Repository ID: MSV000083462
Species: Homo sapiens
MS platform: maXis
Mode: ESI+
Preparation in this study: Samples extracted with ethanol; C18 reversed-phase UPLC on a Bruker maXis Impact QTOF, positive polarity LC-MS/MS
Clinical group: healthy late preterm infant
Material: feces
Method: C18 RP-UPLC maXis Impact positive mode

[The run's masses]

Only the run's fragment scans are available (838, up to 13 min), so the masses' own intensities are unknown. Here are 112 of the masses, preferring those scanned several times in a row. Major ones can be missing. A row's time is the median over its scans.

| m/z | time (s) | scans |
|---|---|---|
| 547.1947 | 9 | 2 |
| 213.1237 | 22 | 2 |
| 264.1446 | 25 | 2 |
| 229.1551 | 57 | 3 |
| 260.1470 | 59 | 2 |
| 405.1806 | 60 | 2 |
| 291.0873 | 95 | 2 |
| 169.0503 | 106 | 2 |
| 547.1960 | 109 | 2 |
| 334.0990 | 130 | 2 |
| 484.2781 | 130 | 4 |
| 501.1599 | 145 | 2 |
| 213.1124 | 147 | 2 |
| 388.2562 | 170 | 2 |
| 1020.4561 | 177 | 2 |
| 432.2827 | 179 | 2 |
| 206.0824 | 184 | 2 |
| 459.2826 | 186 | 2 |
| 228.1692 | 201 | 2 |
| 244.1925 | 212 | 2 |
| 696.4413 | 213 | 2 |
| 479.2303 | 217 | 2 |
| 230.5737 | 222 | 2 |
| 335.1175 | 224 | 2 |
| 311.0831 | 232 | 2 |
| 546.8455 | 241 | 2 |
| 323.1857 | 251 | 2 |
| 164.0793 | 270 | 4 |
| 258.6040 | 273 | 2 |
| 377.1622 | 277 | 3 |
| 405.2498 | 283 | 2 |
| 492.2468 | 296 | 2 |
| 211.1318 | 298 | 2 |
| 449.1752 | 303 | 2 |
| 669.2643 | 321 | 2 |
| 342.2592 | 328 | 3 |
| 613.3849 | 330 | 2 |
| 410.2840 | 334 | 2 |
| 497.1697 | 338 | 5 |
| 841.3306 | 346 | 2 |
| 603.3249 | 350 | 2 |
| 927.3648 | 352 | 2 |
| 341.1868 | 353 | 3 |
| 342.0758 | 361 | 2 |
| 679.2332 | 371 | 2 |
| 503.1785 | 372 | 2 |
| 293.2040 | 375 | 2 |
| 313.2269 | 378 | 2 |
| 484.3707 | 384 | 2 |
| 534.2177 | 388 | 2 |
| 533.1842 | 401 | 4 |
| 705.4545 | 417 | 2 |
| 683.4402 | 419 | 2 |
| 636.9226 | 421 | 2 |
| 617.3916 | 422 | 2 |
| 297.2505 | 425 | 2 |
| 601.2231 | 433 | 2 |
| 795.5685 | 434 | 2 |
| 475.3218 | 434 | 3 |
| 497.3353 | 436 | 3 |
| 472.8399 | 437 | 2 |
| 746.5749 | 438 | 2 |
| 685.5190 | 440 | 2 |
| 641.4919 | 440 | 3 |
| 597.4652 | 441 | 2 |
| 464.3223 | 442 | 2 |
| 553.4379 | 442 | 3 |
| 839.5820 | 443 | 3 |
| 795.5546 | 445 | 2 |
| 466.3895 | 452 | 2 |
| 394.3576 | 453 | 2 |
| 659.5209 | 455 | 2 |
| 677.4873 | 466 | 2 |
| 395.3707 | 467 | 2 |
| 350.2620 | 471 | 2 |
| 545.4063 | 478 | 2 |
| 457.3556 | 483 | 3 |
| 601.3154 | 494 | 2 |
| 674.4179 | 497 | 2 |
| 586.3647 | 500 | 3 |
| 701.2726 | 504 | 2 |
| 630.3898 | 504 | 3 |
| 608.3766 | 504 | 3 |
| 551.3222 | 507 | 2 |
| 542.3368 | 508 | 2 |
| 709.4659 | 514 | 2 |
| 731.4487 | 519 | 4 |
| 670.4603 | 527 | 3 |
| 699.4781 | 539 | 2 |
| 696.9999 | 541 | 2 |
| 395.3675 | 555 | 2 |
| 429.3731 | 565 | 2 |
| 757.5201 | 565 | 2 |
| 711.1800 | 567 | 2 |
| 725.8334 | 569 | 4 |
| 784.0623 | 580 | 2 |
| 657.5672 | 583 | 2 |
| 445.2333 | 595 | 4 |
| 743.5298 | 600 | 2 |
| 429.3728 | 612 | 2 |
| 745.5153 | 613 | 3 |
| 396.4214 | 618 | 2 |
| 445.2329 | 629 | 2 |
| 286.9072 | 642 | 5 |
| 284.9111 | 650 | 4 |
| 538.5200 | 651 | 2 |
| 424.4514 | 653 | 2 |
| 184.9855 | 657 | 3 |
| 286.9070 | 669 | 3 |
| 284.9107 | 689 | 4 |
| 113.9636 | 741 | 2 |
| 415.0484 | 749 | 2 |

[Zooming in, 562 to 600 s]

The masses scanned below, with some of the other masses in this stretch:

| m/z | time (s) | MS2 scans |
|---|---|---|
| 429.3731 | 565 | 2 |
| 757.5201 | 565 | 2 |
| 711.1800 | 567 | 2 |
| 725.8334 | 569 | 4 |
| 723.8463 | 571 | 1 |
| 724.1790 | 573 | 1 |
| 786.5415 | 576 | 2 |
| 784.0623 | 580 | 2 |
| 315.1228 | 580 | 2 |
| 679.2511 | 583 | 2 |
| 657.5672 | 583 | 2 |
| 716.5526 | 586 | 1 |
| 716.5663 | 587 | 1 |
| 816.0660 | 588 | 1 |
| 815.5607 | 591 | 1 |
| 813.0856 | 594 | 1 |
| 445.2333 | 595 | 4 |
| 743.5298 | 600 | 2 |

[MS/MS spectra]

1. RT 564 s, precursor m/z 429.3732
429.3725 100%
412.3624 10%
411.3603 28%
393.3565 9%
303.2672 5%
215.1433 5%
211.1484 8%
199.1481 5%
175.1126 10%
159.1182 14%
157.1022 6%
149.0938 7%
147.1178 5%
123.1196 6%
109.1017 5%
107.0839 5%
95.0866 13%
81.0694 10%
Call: C29H49O2+; most likely C29H48O2 as [M+H]+. No structure assigned. (p = 0.85).
Peak formulas, by exact mass:
  81.0694 = C6H9+
  95.0866 = C7H11+
  109.1017 = C8H13+
  147.1178 = C11H15+
  157.1022 = C12H13+
  159.1182 = C12H15+
  175.1126 = C12H15O+
  199.1481 = C15H19+
  211.1484 = C16H19+
  215.1433 = C15H19O+
  303.2672 = C21H35O+
  393.3565 = C29H45+
  411.3603 = C29H47O+
  429.3725 = precursor
Chance of each structure for C29H48O2 [M+H]+:
  CCC(CCC(C)C1CCC2C3C(=O)C=C4CC(O)CCC4(C)C3CCC12C)C(C)C: 23%
  6alpha-hydroxystigmast-4-en-3-one, CCC(CCC(C)C1CCC2C3CC(O)C4=CC(=O)CCC4(C)C3CCC12C)C(C)C: 10%
  CCC(CCC(C)C1CCC2C3C(C=O)=C4CC(O)CCC4(C)C3CCC12C)C(C)C: 5%
  other: 62%

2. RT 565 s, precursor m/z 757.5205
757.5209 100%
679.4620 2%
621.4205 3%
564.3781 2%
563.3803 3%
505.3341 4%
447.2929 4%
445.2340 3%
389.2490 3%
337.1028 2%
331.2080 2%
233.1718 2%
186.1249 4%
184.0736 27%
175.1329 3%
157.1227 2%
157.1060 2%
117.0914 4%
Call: Best ion formula, uncertain: C42H75N2NaO6P+. This ion alone may not settle the call. (p = 0.80).
Peak formulas, by exact mass:
  117.0914 = C6H13O2+
  157.1227 = C9H17O2+
  175.1329 = C9H19O3+
  186.1249 = C11H17NNa+
  757.5209 = precursor

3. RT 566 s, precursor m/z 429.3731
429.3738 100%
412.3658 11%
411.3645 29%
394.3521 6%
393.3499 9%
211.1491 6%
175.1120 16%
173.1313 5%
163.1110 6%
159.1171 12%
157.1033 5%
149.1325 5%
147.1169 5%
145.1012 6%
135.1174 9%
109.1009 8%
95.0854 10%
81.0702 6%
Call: Tentatively CCC(CCC(C)C1CCC2C3C(=O)C=C4CC(O)CCC4(C)C3CCC12C)C(C)C or a related isomer (C29H48O2, [M+H]+). (p = 0.50).
Peak formulas, by exact mass:
  81.0702 = C6H9+
  95.0854 = C7H11+
  109.1009 = C8H13+
  135.1174 = C10H15+
  145.1012 = C11H13+
  147.1169 = C11H15+
  149.1325 = C11H17+
  159.1171 = C12H15+
  163.1110 = C11H15O+
  173.1313 = C13H17+
  175.1120 = C12H15O+
  211.1491 = C16H19+
  393.3499 = C29H45+
  411.3645 = C29H47O+
  429.3738 = precursor
Chance of each structure for C29H48O2 [M+H]+:
  CCC(CCC(C)C1CCC2C3C(=O)C=C4CC(O)CCC4(C)C3CCC12C)C(C)C: 24%
  6alpha-hydroxystigmast-4-en-3-one, CCC(CCC(C)C1CCC2C3CC(O)C4=CC(=O)CCC4(C)C3CCC12C)C(C)C: 10%
  CCC(CCC(C)C1CCC2C3C(C=O)=C4CC(O)CCC4(C)C3CCC12C)C(C)C: 5%
  other: 61%

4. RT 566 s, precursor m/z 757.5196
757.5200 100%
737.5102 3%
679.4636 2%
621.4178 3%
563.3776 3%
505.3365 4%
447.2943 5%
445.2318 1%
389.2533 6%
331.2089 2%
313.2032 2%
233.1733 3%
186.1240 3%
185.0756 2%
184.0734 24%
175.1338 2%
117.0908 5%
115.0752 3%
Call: Best ion formula, uncertain: C42H75N2NaO6P+. This ion alone may not settle the call. (p = 0.77).
Peak formulas, by exact mass:
  115.0752 = C6H11O2+
  117.0908 = C6H13O2+
  175.1338 = C9H19O3+
  389.2533 = C17H39N2NaO4P+
  447.2943 = C20H45N2NaO5P+
  757.5200 = precursor

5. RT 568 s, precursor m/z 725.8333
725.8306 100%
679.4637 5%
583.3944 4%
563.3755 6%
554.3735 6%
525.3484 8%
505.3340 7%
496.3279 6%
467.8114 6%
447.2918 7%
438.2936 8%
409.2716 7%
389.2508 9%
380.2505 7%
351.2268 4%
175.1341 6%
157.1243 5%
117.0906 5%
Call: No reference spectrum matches. Formula: undetermined. By mass alone: 157.1243 C9H17O2+.

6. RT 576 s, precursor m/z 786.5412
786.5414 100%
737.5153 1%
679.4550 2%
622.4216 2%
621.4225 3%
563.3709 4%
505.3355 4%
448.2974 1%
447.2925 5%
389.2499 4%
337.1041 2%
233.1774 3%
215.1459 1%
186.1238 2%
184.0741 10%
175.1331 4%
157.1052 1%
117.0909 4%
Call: Best ion formula, uncertain: C44H78NNaO7P+. This ion alone may not settle the call. (p = 0.79).
Peak formulas, by exact mass:
  117.0909 = C6H13O2+
  175.1331 = C9H19O3+
  233.1774 = C12H25O4+
  621.4225 = C34H63NaO6P+
  786.5414 = precursor

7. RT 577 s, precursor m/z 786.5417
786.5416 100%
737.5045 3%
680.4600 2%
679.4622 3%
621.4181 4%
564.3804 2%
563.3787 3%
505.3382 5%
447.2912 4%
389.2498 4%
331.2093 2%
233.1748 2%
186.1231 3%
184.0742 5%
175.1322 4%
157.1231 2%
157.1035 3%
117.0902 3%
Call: Best ion formula, uncertain: C44H78NNaO7P+. This ion alone may not settle the call. (p = 0.80).
Peak formulas, by exact mass:
  117.0902 = C6H13O2+
  157.1231 = C9H17O2+
  175.1322 = C9H19O3+
  233.1748 = C12H25O4+
  680.4600 = C36H68NNaO7P+
  786.5416 = precursor

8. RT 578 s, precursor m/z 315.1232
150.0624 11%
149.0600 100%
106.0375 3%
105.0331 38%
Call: [M+H]+ of C18H18O5; probably Diethylene glycol dibenzoate, O=C(OCCOCCOC(=O)c1ccccc1)c1ccccc1 or a near isomer. (p = 0.89).
Peak formulas, by exact mass:
  105.0331 = C7H5O+
  149.0600 = C9H9O2+
Chance of each structure for C18H18O5 [M+H]+:
  Diethylene glycol dibenzoate, O=C(OCCOCCOC(=O)c1ccccc1)c1ccccc1: 42%
  other: 58%

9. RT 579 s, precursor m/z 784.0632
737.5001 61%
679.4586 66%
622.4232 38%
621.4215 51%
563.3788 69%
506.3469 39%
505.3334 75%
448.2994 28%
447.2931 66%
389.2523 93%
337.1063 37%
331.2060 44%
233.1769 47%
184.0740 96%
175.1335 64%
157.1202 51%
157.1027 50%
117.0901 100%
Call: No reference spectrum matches. Formula: undetermined.

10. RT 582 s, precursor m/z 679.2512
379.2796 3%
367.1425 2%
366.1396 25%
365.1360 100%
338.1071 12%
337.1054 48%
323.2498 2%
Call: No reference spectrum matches. Tentative formulas, best first: C33H44O13P+ 0.16.

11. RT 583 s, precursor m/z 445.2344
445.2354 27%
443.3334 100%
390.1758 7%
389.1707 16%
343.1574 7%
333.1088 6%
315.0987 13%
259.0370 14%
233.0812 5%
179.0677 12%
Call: Best ion formula, uncertain: C20H39NaO7P+.

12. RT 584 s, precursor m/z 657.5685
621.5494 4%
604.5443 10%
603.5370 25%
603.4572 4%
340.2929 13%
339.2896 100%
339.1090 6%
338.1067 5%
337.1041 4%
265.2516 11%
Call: Best ion formula, uncertain: C39H77O7+.
Peak formulas, by exact mass:
  265.2516 = C18H33O+
  339.2896 = C21H39O3+
  603.5370 = C39H71O4+

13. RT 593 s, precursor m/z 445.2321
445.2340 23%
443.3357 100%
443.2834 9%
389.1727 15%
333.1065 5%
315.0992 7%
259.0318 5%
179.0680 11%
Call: Best ion formula, uncertain: C20H39NaO7P+. Some main peaks are unassigned, so the spectrum may be mixed.

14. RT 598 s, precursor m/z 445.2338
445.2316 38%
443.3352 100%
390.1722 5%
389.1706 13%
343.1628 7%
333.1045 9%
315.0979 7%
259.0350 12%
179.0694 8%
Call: Best ion formula, uncertain: C20H39NaO7P+. Some main peaks are unassigned, so the spectrum may be mixed.

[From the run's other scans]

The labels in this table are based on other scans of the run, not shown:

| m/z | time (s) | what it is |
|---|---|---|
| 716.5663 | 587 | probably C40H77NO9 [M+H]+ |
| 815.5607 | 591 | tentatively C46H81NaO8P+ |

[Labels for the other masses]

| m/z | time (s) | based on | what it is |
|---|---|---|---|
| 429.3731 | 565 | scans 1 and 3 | tentatively CCC(CCC(C)C1CCC2C3C(=O)C=C4CC(O)CCC4(C)C3CCC12C)C(C)C or an isomer, C29H48O2 [M+H]+ |
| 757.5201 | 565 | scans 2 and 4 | tentatively C42H75N2NaO6P+ |
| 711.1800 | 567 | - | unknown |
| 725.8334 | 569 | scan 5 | unknown |
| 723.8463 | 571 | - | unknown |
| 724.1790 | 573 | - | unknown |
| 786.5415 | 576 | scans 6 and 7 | tentatively C44H78NNaO7P+ |
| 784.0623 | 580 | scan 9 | unknown |
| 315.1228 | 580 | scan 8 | likely Diethylene glycol dibenzoate or an isomer, C18H18O5 [M+H]+, usually a lab contaminant |
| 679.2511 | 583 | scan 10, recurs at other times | unknown (perhaps background, or a peak's tail) |
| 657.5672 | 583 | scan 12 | tentatively C39H77O7+ |
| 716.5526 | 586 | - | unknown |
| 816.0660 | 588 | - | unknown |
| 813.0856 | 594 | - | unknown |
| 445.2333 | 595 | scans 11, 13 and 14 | tentatively C20H39NaO7P+ |
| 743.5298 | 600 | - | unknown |